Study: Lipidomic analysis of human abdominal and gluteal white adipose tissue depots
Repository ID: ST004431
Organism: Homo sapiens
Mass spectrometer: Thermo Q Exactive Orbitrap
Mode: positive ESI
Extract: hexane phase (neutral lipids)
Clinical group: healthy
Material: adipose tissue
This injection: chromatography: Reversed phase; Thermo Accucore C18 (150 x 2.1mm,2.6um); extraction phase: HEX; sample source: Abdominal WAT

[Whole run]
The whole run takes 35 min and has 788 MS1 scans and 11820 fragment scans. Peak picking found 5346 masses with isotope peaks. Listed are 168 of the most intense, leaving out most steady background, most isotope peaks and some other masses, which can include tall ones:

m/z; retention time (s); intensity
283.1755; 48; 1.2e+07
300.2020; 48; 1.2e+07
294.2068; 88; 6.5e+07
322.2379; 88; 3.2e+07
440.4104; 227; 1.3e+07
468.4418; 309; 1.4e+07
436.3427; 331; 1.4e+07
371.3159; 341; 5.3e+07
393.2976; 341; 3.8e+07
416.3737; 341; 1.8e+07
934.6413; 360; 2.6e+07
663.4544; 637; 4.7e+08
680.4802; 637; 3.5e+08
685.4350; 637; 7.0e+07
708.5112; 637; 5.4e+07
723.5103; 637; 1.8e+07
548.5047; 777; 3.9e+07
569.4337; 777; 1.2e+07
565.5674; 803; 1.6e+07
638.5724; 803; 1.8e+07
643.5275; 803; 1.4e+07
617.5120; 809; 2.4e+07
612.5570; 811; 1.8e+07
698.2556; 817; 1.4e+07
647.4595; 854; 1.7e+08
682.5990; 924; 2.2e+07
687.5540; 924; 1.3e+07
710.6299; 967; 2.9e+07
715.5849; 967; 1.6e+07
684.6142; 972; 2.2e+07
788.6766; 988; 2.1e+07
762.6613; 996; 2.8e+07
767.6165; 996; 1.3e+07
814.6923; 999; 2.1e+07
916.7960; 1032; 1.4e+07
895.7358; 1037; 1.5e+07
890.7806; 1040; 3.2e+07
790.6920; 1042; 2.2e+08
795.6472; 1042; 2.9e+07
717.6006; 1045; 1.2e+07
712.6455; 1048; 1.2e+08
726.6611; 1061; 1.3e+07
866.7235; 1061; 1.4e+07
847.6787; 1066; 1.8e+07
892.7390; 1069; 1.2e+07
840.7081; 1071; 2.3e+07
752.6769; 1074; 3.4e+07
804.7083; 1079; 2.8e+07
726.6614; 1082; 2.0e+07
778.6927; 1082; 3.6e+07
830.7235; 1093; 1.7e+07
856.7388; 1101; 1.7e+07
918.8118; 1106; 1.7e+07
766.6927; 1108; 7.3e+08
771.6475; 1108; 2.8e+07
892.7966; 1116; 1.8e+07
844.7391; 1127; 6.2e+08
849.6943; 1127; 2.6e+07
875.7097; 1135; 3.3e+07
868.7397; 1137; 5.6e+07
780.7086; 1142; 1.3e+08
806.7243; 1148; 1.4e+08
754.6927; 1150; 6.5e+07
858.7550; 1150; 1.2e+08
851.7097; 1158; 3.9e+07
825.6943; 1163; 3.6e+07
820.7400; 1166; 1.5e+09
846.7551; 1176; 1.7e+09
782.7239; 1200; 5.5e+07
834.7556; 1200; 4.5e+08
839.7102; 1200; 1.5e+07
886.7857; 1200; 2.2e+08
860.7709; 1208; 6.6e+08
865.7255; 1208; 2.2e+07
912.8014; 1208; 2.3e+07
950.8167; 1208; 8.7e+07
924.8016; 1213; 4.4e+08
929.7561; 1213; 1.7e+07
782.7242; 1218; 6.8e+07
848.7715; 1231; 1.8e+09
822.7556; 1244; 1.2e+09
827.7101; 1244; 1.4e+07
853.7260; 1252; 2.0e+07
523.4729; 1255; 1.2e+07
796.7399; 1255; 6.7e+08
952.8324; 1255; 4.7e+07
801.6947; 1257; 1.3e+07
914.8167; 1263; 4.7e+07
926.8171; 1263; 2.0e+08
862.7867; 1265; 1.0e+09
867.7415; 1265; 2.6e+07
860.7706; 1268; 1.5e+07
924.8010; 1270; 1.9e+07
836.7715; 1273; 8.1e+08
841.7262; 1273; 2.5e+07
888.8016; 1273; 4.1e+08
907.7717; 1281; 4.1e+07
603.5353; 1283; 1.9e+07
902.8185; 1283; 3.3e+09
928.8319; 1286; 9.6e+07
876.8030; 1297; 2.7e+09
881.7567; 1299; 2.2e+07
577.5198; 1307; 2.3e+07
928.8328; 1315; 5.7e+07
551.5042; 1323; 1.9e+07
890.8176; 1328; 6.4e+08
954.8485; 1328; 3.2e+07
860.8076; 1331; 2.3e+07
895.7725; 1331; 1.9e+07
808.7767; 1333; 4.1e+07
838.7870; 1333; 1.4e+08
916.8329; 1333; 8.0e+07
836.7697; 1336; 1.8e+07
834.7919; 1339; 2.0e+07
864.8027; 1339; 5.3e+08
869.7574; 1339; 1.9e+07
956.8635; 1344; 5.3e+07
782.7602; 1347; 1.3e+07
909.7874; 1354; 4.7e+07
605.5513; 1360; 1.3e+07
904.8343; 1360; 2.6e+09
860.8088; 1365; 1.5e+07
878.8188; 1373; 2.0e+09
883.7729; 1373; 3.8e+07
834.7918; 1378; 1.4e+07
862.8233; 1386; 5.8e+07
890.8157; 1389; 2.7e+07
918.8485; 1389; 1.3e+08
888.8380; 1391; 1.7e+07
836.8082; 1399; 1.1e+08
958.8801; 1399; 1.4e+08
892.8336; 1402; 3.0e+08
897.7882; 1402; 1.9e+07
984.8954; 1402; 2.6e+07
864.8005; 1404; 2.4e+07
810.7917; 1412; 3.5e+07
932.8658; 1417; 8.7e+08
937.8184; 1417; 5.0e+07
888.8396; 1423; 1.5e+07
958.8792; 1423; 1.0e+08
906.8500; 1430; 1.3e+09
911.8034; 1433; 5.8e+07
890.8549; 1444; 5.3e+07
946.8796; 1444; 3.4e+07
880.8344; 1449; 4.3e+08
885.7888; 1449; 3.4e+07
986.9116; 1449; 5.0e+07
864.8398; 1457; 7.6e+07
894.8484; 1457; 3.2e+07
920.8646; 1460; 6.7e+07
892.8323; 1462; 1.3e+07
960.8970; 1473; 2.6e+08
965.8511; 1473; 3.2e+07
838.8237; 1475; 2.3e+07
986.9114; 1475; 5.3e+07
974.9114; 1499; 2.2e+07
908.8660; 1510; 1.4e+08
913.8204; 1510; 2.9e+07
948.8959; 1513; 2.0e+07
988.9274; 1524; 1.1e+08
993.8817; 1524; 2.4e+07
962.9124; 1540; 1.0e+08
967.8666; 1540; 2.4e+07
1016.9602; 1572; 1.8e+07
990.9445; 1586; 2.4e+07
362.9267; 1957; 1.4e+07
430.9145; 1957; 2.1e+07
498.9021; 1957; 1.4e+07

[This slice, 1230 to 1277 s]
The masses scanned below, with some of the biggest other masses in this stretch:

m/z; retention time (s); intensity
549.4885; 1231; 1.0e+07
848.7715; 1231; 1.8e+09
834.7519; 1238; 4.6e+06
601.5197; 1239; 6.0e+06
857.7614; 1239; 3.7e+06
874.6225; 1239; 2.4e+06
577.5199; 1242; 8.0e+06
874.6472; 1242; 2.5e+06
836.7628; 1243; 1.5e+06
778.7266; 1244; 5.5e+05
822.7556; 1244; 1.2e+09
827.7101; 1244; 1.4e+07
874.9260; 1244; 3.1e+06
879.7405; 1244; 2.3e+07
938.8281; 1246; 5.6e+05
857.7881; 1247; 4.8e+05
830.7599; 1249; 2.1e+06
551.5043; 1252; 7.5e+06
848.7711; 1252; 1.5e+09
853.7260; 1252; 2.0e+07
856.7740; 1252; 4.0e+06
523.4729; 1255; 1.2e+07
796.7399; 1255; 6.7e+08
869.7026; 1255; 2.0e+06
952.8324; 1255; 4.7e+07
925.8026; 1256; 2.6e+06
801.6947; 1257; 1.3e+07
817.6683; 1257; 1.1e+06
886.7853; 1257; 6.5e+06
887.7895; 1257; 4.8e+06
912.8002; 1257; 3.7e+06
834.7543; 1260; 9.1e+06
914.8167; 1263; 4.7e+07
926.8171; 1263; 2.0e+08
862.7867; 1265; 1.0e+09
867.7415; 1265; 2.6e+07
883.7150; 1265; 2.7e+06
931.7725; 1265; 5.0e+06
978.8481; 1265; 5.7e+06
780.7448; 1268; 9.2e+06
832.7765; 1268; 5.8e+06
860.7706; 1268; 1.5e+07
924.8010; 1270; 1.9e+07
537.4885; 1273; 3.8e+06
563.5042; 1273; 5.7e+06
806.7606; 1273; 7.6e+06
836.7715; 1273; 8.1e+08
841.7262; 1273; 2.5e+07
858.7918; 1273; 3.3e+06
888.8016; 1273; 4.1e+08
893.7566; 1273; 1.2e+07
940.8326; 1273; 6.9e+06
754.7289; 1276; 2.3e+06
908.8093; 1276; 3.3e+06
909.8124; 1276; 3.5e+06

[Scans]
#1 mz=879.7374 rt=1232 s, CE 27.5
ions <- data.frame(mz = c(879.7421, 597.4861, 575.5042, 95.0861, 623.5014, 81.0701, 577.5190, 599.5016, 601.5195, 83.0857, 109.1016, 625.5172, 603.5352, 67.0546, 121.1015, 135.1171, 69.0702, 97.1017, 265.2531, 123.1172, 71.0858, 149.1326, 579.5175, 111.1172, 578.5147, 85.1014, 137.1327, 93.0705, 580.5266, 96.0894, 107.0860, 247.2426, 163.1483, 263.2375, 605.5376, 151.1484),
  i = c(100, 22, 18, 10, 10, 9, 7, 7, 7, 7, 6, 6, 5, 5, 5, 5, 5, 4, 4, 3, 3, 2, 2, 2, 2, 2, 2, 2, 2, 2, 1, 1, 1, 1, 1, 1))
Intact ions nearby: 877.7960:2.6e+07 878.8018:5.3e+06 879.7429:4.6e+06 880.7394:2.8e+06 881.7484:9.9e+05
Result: Likely formula C55H100O6 ([M+Na]+, ion C55H100NaO6+). Confidence 0.85. Likely class: Glycerolipids.
Assigned peaks: 67.0546 C5H7+; 69.0702 C5H9+; 71.0858 C5H11+; 81.0701 C6H9+; 83.0857 C6H11+; 85.1014 C6H13+; 93.0705 C7H9+; 95.0861 C7H11+; 97.1017 C7H13+; 107.0860 C8H11+; 109.1016 C8H13+; 111.1172 C8H15+; 137.1327 C10H17+; 151.1484 C11H19+; 163.1483 C12H19+; 247.2426 C18H31+; 263.2375 C18H31O+; 265.2531 C18H33O+; 577.5190 C35H70NaO4+; 579.5175 C40H67O2+; 597.4861 C37H66NaO4+; 599.5016 C37H68NaO4+; 601.5195 C37H70NaO4+; 625.5172 C39H70NaO4+; 879.7421 C55H100NaO6+ (precursor)

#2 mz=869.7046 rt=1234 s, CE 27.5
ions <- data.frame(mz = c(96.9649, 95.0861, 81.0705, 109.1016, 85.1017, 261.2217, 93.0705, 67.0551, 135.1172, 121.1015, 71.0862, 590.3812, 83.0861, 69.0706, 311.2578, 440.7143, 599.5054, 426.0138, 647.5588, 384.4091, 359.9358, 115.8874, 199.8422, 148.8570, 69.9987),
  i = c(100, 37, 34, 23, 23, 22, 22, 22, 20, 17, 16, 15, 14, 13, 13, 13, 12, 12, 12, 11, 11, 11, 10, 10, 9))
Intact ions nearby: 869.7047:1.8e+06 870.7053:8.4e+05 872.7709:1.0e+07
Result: By mass alone: 109.1016 C8H13+, 95.0861 C7H11+, 93.0705 C7H9+, 85.1017 C6H13+, 83.0861 C6H11+, 81.0705 C6H9+, 71.0862 C5H11+, 69.0706 C5H9+. No formula scored well. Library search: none.

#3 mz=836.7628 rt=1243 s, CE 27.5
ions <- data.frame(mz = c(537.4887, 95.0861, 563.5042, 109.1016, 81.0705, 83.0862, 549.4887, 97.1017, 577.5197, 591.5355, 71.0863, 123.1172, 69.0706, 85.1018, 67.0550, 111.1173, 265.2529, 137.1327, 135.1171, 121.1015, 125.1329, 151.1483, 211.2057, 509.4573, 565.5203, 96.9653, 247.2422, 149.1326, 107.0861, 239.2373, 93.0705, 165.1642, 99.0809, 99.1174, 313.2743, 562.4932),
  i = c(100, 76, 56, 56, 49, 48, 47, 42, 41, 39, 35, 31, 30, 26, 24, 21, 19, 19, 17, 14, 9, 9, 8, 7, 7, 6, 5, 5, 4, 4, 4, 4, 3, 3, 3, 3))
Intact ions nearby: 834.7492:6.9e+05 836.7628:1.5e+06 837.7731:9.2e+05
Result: Tentative composition C52H100NO6+.

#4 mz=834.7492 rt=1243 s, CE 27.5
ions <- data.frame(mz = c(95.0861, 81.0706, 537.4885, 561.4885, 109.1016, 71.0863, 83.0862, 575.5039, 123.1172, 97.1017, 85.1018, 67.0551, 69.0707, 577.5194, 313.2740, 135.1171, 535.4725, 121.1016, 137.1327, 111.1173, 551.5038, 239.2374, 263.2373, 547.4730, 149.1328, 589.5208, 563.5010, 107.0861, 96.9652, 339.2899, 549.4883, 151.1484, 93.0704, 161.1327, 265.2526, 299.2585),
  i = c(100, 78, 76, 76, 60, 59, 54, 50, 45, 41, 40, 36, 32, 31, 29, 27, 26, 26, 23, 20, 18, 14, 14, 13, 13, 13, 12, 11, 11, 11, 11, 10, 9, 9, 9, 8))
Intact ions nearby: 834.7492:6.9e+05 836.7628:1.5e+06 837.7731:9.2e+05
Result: By mass alone: 161.1327 C12H17+, 151.1484 C11H19+, 137.1327 C10H17+, 111.1173 C8H15+, 109.1016 C8H13+, 107.0861 C8H11+, 97.1017 C7H13+, 95.0861 C7H11+, 93.0704 C7H9+, 85.1018 C6H13+, 83.0862 C6H11+, 81.0706 C6H9+, 71.0863 C5H11+, 69.0707 C5H9+, 67.0551 C5H7+. No formula scored well. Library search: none.

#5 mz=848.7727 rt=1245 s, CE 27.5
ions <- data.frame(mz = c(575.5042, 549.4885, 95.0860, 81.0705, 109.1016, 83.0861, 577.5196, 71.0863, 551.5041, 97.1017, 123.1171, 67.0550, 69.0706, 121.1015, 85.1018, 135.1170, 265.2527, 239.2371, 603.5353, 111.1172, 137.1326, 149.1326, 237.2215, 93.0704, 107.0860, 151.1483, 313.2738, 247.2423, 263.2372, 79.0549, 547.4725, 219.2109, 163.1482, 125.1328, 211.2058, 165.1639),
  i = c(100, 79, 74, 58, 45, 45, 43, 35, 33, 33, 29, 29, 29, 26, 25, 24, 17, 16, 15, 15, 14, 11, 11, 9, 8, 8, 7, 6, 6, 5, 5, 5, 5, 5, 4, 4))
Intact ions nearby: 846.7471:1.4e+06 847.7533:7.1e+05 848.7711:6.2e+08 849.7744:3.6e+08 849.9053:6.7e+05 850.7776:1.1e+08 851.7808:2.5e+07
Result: Level 3: TG 50:2 | C53H98O6 | [M+NH4]+.
Assigned peaks: 67.0550 C5H7+; 69.0706 C5H9+; 71.0863 C5H11+; 79.0549 C6H7+; 81.0705 C6H9+; 83.0861 C6H11+; 85.1018 C6H13+; 93.0704 C7H9+; 95.0860 C7H11+; 97.1017 C7H13+; 107.0860 C8H11+; 109.1016 C8H13+; 111.1172 C8H15+; 125.1328 C9H17+; 137.1326 C10H17+; 151.1483 C11H19+; 163.1482 C12H19+; 165.1639 C12H21+; 211.2058 C14H27O+; 219.2109 C16H27+; 237.2215 C16H29O+; 239.2371 C16H31O+; 247.2423 C18H31+; 263.2372 C18H31O+; 547.4725 C35H63O4+; 549.4885 C35H65O4+; 551.5041 C35H67O4+; 575.5042 C37H67O4+; 577.5196 C37H69O4+; 603.5353 C39H71O4+

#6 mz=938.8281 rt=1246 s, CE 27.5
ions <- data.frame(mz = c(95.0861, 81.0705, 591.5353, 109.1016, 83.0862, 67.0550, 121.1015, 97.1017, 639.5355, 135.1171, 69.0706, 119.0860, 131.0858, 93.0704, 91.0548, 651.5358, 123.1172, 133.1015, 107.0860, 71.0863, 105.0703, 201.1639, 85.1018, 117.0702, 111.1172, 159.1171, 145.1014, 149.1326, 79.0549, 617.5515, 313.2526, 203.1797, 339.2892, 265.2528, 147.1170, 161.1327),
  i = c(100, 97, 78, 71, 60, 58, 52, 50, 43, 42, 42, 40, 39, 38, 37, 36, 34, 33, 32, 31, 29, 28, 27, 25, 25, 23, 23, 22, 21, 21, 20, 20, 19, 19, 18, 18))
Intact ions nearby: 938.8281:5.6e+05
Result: By mass alone: 161.1327 C12H17+, 159.1171 C12H15+, 147.1170 C11H15+, 145.1014 C11H13+, 133.1015 C10H13+, 131.0858 C10H11+, 119.0860 C9H11+, 117.0702 C9H9+, 111.1172 C8H15+, 109.1016 C8H13+, 107.0860 C8H11+, 105.0703 C8H9+, 97.1017 C7H13+, 95.0861 C7H11+, 93.0704 C7H9+, 91.0548 C7H7+, 85.1018 C6H13+, 83.0862 C6H11+, 81.0705 C6H9+, 79.0549 C6H7+, 71.0863 C5H11+, 69.0706 C5H9+, 67.0550 C5H7+. Often a marker: 91.0548 (benzyl or tropylium); isomers are possible. No formula scored well. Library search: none.

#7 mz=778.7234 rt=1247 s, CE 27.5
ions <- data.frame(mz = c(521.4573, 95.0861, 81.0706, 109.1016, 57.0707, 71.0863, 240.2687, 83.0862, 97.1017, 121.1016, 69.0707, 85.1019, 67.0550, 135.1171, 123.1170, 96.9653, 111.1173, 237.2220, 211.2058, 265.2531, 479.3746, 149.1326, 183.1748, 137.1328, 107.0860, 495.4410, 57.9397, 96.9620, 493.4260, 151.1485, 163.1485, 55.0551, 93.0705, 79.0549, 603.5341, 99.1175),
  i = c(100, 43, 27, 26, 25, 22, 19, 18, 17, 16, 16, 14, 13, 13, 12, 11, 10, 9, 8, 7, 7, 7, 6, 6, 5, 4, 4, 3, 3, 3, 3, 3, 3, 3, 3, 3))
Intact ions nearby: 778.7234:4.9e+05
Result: By mass alone: 137.1328 C10H17+, 111.1173 C8H15+, 109.1016 C8H13+, 97.1017 C7H13+, 95.0861 C7H11+, 85.1019 C6H13+, 83.0862 C6H11+, 81.0706 C6H9+, 71.0863 C5H11+, 69.0707 C5H9+, 67.0550 C5H7+, 57.0707 C4H9+. No formula scored well. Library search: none.

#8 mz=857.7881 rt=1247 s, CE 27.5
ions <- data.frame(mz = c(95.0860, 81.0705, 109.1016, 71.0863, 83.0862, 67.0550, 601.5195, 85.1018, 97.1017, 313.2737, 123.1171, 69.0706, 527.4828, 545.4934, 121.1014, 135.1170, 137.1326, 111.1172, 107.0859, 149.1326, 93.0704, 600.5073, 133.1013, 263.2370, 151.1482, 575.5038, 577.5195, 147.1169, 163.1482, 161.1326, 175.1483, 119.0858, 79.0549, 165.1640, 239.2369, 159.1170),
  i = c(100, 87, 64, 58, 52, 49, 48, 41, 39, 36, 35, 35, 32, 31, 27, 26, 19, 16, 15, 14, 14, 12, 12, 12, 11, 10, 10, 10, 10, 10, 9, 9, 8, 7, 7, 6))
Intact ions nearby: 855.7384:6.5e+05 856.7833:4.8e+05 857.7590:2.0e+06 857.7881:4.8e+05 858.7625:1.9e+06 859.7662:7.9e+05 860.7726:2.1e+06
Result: By mass alone: 165.1640 C12H21+, 159.1170 C12H15+, 151.1482 C11H19+, 137.1326 C10H17+, 133.1013 C10H13+, 119.0858 C9H11+, 111.1172 C8H15+, 109.1016 C8H13+, 107.0859 C8H11+, 97.1017 C7H13+, 95.0860 C7H11+, 93.0704 C7H9+, 85.1018 C6H13+, 83.0862 C6H11+, 81.0705 C6H9+, 79.0549 C6H7+, 71.0863 C5H11+, 69.0706 C5H9+, 67.0550 C5H7+. No formula scored well. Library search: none. The spectrum may be mixed.

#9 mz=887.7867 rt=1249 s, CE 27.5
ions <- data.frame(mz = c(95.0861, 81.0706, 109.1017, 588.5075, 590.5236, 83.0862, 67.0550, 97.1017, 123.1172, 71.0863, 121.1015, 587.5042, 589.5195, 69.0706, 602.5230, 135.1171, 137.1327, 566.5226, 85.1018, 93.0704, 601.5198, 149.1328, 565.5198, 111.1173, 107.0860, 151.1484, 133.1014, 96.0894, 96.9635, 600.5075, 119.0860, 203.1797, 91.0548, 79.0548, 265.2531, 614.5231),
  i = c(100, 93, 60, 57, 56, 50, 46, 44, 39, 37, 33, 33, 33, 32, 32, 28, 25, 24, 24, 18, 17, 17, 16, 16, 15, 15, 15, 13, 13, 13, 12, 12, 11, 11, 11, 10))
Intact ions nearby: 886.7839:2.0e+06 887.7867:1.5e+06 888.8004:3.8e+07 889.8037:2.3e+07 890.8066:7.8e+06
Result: Tentative composition C56H104NO6+.

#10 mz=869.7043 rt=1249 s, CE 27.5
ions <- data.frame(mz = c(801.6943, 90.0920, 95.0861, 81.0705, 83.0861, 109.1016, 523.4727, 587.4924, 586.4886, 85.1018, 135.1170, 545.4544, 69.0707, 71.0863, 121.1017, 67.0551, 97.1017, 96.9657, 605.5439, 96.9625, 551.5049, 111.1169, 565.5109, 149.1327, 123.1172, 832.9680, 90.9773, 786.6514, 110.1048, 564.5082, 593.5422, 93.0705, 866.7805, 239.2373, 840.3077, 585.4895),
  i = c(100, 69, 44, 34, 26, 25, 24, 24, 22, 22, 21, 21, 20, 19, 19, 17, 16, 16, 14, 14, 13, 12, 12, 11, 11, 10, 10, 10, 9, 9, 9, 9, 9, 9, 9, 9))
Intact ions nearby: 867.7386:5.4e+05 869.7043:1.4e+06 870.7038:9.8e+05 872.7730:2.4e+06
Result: Elutes with scan 5, and together they fit one molecule, C53H98O6, as [M+NH4]+ there and [M+K]+ here. Going by this scan only: By mass alone: 111.1169 C8H15+, 109.1016 C8H13+, 97.1017 C7H13+, 95.0861 C7H11+, 93.0705 C7H9+, 90.0920 C4H12NO+, 85.1018 C6H13+, 83.0861 C6H11+, 81.0705 C6H9+, 71.0863 C5H11+, 69.0707 C5H9+, 67.0551 C5H7+. No formula scored well. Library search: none.

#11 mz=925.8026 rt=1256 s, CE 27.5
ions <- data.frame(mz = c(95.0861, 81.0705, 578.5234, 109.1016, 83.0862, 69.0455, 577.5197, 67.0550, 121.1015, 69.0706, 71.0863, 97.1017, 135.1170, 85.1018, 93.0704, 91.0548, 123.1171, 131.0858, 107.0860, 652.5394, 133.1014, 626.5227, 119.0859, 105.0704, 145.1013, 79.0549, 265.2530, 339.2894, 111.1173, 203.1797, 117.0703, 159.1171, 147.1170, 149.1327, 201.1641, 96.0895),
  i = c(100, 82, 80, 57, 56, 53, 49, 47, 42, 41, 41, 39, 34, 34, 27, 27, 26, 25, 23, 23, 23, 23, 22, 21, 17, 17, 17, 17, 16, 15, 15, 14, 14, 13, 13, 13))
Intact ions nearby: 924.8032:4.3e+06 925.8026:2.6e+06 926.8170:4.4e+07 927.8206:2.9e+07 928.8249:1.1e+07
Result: Tentative composition C59H106NO6+.

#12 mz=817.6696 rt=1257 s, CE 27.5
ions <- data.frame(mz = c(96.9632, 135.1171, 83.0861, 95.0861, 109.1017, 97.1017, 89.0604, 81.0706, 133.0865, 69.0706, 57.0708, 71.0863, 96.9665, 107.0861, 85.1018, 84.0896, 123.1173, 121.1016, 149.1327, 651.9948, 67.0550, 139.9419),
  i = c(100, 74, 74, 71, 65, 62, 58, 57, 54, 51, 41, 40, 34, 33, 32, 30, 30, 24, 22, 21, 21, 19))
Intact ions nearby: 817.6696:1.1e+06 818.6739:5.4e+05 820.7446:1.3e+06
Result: Ion formula C49H94KO6+; adduct and structure open. Confidence 0.98. Likely class: Glycerolipids. Another ion of the same compound would help confirm this.
Assigned peaks: 57.0708 C4H9+; 67.0550 C5H7+; 69.0706 C5H9+; 71.0863 C5H11+; 81.0706 C6H9+; 83.0861 C6H11+; 85.1018 C6H13+; 95.0861 C7H11+; 97.1017 C7H13+; 107.0861 C8H11+; 109.1017 C8H13+

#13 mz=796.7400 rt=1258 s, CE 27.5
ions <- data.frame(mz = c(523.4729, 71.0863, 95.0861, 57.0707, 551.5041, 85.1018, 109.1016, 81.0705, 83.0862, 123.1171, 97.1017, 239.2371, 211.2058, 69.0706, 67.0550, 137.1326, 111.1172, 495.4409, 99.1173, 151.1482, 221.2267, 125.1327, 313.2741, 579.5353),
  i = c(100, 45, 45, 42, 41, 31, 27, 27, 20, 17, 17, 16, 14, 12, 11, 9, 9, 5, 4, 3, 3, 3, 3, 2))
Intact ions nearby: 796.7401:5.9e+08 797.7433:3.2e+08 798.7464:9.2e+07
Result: Elutes with scan 12, and the two masses fit one molecule, C49H94O6, as [M+K]+ there and [M+NH4]+ here. [M+NH4]+ of TG 46:0, C49H94O6 (rule-based lipid annotation).
Assigned peaks: 57.0707 C4H9+; 67.0550 C5H7+; 69.0706 C5H9+; 71.0863 C5H11+; 81.0705 C6H9+; 83.0862 C6H11+; 85.1018 C6H13+; 95.0861 C7H11+; 97.1017 C7H13+; 109.1016 C8H13+; 111.1172 C8H15+; 137.1326 C10H17+; 211.2058 C14H27O+; 239.2371 C16H31O+; 523.4729 C33H63O4+; 551.5041 C35H67O4+

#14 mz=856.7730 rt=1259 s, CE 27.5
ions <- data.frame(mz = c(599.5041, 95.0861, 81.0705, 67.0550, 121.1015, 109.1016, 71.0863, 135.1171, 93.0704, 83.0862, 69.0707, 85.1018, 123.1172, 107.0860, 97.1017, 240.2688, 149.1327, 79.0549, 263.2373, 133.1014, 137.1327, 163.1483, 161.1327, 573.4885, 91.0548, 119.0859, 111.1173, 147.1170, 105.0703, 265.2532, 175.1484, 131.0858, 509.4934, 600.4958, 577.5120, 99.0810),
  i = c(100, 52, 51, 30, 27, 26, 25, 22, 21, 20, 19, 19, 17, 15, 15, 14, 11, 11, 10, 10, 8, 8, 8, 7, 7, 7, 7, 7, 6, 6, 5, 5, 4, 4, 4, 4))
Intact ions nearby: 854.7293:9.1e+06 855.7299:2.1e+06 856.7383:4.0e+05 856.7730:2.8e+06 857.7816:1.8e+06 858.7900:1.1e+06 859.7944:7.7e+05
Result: By mass alone: 163.1483 C12H19+, 161.1327 C12H17+, 147.1170 C11H15+, 137.1327 C10H17+, 133.1014 C10H13+, 119.0859 C9H11+, 111.1173 C8H15+, 109.1016 C8H13+, 107.0860 C8H11+, 105.0703 C8H9+, 97.1017 C7H13+, 95.0861 C7H11+, 93.0704 C7H9+, 91.0548 C7H7+, 85.1018 C6H13+, 83.0862 C6H11+, 81.0705 C6H9+, 79.0549 C6H7+, 71.0863 C5H11+, 69.0707 C5H9+, 67.0550 C5H7+. No formula scored well. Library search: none. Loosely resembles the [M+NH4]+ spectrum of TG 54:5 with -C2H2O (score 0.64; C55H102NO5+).

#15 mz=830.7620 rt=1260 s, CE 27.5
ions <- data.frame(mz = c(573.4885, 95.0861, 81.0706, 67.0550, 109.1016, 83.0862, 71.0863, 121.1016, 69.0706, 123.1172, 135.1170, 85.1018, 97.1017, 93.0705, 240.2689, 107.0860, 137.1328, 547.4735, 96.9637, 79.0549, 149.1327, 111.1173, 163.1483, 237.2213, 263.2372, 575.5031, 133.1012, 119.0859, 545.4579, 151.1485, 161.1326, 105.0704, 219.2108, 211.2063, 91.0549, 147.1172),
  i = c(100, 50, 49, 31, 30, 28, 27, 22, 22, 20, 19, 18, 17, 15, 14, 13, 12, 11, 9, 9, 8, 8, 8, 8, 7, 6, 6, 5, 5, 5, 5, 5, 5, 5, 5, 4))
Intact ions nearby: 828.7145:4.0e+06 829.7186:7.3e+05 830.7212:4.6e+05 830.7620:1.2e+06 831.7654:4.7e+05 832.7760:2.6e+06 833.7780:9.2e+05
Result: Tentative composition C53H100NO5+.
Assigned peaks: 67.0550 C5H7+; 69.0706 C5H9+; 71.0863 C5H11+; 79.0549 C6H7+; 81.0706 C6H9+; 83.0862 C6H11+; 85.1018 C6H13+; 91.0549 C7H7+; 93.0705 C7H9+; 95.0861 C7H11+; 97.1017 C7H13+; 105.0704 C8H9+; 107.0860 C8H11+; 109.1016 C8H13+; 111.1173 C8H15+; 119.0859 C9H11+; 133.1012 C10H13+; 137.1328 C10H17+; 147.1172 C11H15+; 151.1485 C11H19+; 161.1326 C12H17+; 163.1483 C12H19+; 211.2063 C14H27O+; 219.2108 C16H27+; 240.2689 C16H34N+; 263.2372 C18H31O+; 545.4579 C35H61O4+; 547.4735 C35H63O4+; 573.4885 C37H65O4+

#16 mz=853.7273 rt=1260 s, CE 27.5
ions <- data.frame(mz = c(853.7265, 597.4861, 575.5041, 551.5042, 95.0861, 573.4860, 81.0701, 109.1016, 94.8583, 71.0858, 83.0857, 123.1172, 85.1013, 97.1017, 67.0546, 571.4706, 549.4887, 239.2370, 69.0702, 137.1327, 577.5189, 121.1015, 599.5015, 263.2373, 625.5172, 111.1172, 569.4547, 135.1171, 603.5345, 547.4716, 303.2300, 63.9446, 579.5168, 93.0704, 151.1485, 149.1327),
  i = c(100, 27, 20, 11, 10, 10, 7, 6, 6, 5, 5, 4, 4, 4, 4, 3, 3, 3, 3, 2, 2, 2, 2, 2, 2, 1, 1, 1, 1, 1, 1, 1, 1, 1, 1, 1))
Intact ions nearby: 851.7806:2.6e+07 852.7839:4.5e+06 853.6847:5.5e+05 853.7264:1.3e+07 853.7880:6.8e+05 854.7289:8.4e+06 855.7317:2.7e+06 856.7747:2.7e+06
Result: This mass peaks at the same time as that of scan 5, and the two masses fit one molecule, C53H98O6, as [M+NH4]+ there and [M+Na]+ here. The ion is then C53H98NaO6+.
Assigned peaks: 67.0546 C5H7+; 69.0702 C5H9+; 71.0858 C5H11+; 81.0701 C6H9+; 83.0857 C6H11+; 85.1013 C6H13+; 95.0861 C7H11+; 97.1017 C7H13+; 109.1016 C8H13+; 111.1172 C8H15+; 137.1327 C10H17+; 239.2370 C16H31O+; 263.2373 C18H31O+; 303.2300 C18H32NaO2+; 547.4716 C33H64NaO4+; 569.4547 C35H62NaO4+; 571.4706 C35H64NaO4+; 573.4860 C35H66NaO4+; 577.5189 C35H70NaO4+; 597.4861 C37H66NaO4+; 603.5345 C37H72NaO4+; 625.5172 C39H70NaO4+; 853.7265 C53H98NaO6+ (precursor)

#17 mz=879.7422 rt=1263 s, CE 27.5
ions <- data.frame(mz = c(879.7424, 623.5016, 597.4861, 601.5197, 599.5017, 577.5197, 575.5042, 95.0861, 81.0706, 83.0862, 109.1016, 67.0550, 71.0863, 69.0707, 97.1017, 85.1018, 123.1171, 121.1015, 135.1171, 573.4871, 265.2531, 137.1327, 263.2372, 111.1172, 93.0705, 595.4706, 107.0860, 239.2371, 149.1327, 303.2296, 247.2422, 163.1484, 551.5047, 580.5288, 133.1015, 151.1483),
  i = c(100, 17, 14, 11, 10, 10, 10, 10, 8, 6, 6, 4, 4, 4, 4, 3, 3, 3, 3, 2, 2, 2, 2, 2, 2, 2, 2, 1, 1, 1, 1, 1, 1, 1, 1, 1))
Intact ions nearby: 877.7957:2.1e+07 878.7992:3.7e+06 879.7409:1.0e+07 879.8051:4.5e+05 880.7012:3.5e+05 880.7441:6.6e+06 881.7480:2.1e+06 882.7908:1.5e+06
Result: Likely formula C55H100O6 ([M+Na]+, ion C55H100NaO6+). Confidence 0.90. Likely class: Glycerolipids. A better scan would help confirm this.
Assigned peaks: 67.0550 C5H7+; 69.0707 C5H9+; 71.0863 C5H11+; 81.0706 C6H9+; 83.0862 C6H11+; 85.1018 C6H13+; 93.0705 C7H9+; 95.0861 C7H11+; 97.1017 C7H13+; 107.0860 C8H11+; 109.1016 C8H13+; 111.1172 C8H15+; 133.1015 C10H13+; 137.1327 C10H17+; 151.1483 C11H19+; 163.1484 C12H19+; 239.2371 C16H31O+; 247.2422 C18H31+; 263.2372 C18H31O+; 265.2531 C18H33O+; 573.4871 C35H66NaO4+; 595.4706 C37H64NaO4+; 597.4861 C37H66NaO4+; 599.5017 C37H68NaO4+; 623.5016 C39H68NaO4+; 879.7424 C55H100NaO6+ (precursor)

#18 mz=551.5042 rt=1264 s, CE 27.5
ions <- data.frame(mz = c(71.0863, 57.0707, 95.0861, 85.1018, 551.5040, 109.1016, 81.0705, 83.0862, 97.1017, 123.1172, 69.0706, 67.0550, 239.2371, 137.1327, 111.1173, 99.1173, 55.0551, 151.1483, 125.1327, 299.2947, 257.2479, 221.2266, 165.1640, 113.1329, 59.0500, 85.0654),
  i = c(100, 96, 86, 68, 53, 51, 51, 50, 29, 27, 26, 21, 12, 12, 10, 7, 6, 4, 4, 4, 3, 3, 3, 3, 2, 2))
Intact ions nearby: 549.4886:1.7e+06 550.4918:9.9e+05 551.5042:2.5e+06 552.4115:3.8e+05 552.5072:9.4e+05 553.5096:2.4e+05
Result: This mass peaks at the same time as that of scan 5, whose fragments include this mass, so it may be a piece formed before the scan. From this scan alone: Tentative composition C35H67O4+.
Assigned peaks: 55.0551 C4H7+; 57.0707 C4H9+; 67.0550 C5H7+; 69.0706 C5H9+; 71.0863 C5H11+; 81.0705 C6H9+; 83.0862 C6H11+; 85.1018 C6H13+; 95.0861 C7H11+; 97.1017 C7H13+; 99.1173 C7H15+; 109.1016 C8H13+; 111.1173 C8H15+; 125.1327 C9H17+; 137.1327 C10H17+; 151.1483 C11H19+; 239.2371 C16H31O+; 551.5040 C35H67O4+ (precursor)

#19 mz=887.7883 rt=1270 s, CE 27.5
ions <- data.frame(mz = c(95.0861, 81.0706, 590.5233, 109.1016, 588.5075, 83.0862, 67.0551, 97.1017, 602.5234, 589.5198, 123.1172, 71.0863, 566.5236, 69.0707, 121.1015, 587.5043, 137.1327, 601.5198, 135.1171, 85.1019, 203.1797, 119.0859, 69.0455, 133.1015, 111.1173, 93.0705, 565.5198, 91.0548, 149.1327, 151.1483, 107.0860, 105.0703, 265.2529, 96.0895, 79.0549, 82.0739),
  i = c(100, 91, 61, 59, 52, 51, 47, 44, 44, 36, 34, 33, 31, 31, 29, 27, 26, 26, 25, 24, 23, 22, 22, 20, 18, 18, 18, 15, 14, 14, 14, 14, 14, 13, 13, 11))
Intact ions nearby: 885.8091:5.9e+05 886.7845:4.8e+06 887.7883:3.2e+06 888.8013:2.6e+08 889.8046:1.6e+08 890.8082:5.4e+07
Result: Tentative composition C56H104NO6+.

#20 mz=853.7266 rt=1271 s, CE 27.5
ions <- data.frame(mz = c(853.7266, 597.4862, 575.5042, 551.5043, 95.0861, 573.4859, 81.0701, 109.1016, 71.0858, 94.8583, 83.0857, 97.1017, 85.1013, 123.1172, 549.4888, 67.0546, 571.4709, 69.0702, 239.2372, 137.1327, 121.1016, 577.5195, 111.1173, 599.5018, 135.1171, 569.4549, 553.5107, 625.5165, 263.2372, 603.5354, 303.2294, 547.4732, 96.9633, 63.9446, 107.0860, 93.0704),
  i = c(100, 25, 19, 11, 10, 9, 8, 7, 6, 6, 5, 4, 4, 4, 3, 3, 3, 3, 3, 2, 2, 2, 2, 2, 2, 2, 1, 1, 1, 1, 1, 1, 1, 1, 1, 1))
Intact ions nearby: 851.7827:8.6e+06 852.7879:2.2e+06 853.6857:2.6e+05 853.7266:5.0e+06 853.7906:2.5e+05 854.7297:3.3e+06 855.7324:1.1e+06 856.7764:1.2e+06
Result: This mass peaks at the same time as that of scan 5, and together they fit one molecule, C53H98O6, as [M+NH4]+ there and [M+Na]+ here. So this ion is probably C53H98NaO6+.
Assigned peaks: 67.0546 C5H7+; 69.0702 C5H9+; 71.0858 C5H11+; 81.0701 C6H9+; 83.0857 C6H11+; 85.1013 C6H13+; 93.0704 C7H9+; 95.0861 C7H11+; 97.1017 C7H13+; 107.0860 C8H11+; 109.1016 C8H13+; 111.1173 C8H15+; 137.1327 C10H17+; 239.2372 C16H31O+; 263.2372 C18H31O+; 569.4549 C35H62NaO4+; 571.4709 C35H64NaO4+; 573.4859 C35H66NaO4+; 597.4862 C37H66NaO4+; 599.5018 C37H68NaO4+; 853.7266 C53H98NaO6+ (precursor)

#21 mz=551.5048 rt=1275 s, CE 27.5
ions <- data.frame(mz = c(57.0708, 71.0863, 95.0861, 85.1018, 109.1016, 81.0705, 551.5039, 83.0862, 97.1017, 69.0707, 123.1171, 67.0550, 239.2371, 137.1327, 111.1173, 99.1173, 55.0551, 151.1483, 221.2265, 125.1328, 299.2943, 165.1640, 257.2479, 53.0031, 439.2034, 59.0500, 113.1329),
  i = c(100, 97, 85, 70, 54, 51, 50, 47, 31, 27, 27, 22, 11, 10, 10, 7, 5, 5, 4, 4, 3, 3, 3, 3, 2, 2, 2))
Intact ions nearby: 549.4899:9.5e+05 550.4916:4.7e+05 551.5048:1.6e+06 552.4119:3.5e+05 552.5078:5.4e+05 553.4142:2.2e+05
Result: This mass peaks at the same time as that of scan 5, whose fragments include this mass, so it may be a piece broken off in the ion source. Without that clue: Tentative composition C35H67O4+.
Assigned peaks: 55.0551 C4H7+; 57.0708 C4H9+; 67.0550 C5H7+; 69.0707 C5H9+; 71.0863 C5H11+; 81.0705 C6H9+; 83.0862 C6H11+; 85.1018 C6H13+; 95.0861 C7H11+; 97.1017 C7H13+; 99.1173 C7H15+; 109.1016 C8H13+; 111.1173 C8H15+; 137.1327 C10H17+; 151.1483 C11H19+; 239.2371 C16H31O+; 551.5039 C35H67O4+ (precursor)

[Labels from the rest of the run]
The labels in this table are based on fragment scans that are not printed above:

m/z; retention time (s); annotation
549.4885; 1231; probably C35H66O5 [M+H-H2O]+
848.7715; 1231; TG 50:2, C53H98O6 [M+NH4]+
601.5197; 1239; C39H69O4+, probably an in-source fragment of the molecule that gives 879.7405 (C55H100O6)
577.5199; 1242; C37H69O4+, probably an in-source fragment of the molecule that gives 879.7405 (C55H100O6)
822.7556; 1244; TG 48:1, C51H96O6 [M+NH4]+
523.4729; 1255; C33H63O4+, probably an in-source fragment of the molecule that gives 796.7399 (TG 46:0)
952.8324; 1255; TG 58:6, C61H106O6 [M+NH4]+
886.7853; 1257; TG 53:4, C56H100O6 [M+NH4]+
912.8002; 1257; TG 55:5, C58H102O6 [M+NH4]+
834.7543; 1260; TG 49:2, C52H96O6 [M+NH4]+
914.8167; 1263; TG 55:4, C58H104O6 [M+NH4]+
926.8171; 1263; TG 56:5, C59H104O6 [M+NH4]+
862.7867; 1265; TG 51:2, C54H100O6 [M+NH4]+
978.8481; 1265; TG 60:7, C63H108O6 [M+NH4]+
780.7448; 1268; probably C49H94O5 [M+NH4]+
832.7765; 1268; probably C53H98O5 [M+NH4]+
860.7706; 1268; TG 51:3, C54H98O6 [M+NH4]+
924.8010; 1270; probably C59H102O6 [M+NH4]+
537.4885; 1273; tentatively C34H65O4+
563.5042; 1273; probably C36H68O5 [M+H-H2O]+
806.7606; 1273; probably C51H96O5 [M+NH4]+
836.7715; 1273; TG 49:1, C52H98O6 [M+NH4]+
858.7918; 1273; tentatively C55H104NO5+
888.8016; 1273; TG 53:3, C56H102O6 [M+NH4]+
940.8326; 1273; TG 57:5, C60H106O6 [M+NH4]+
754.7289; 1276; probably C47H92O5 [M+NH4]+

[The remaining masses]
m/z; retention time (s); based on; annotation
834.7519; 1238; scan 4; unknown
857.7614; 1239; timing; probably [M+H]+ of the molecule that gives 879.7405 (C55H100O6)
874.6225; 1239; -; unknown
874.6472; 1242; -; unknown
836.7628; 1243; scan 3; perhaps an isotope peak of C52H100NO6+
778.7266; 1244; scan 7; unknown
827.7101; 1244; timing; probably [M+Na]+ of the molecule that gives 822.7556 (TG 48:1)
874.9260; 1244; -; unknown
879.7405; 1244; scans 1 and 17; probably C55H100O6 [M+Na]+
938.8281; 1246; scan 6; unknown
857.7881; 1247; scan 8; unknown
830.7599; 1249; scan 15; tentatively C53H100NO5+
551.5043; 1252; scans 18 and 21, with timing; C35H67O4+, probably an in-source fragment of the molecule that gives 848.7711 (TG 50:2)
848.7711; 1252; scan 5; TG 50:2, C53H98O6 [M+NH4]+
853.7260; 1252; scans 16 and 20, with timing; probably [M+Na]+ of the molecule that gives 848.7711 (TG 50:2)
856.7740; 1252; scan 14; unknown
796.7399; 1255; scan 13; TG 46:0, C49H94O6 [M+NH4]+
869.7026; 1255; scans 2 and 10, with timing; probably [M+K]+ of the molecule that gives 848.7711 (TG 50:2)
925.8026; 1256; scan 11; perhaps an isotope peak of C59H106NO6+
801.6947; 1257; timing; probably [M+Na]+ of the molecule that gives 796.7399 (TG 46:0)
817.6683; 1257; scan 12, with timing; probably [M+K]+ of the molecule that gives 796.7399 (TG 46:0)
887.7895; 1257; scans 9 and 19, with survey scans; probably an isotope peak of 886.7853
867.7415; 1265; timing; probably [M+Na]+ of the molecule that gives 862.7867 (TG 51:2)
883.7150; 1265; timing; probably [M+K]+ of the molecule that gives 862.7867 (TG 51:2)
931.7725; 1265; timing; probably [M+Na]+ of the molecule that gives 926.8171 (TG 56:5)
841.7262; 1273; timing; probably [M+Na]+ of the molecule that gives 836.7715 (TG 49:1)
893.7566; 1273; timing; probably [M+Na]+ of the molecule that gives 888.8016 (TG 53:3)
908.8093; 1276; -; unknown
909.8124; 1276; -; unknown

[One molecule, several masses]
- At 1244 s, 2 masses probably come from one molecule, TG 48:1 (C51H96O6): 822.7556 [M+NH4]+ and 827.7101 [M+Na]+.
- At 1244 s, 4 masses probably come from one molecule, C55H100O6: 879.7405 [M+Na]+, 857.7614 [M+H]+, 577.5199 fragment and 601.5197 fragment.
- At 1252 s, 4 masses probably come from one molecule, TG 50:2 (C53H98O6): 848.7711 [M+NH4]+, 853.7260 [M+Na]+, 869.7026 [M+K]+ and 551.5043 fragment.
- At 1255 s, 4 masses probably come from one molecule, TG 46:0 (C49H94O6): 796.7399 [M+NH4]+, 801.6947 [M+Na]+, 817.6683 [M+K]+ and 523.4729 fragment.
- At 1263 s, 2 masses probably come from one molecule, TG 56:5 (C59H104O6): 926.8171 [M+NH4]+ and 931.7725 [M+Na]+.
- At 1265 s, 3 masses probably come from one molecule, TG 51:2 (C54H100O6): 862.7867 [M+NH4]+, 867.7415 [M+Na]+ and 883.7150 [M+K]+.
- At 1273 s, 2 masses probably come from one molecule, TG 49:1 (C52H98O6): 836.7715 [M+NH4]+ and 841.7262 [M+Na]+.
- At 1273 s, 2 masses probably come from one molecule, TG 53:3 (C56H102O6): 888.8016 [M+NH4]+ and 893.7566 [M+Na]+.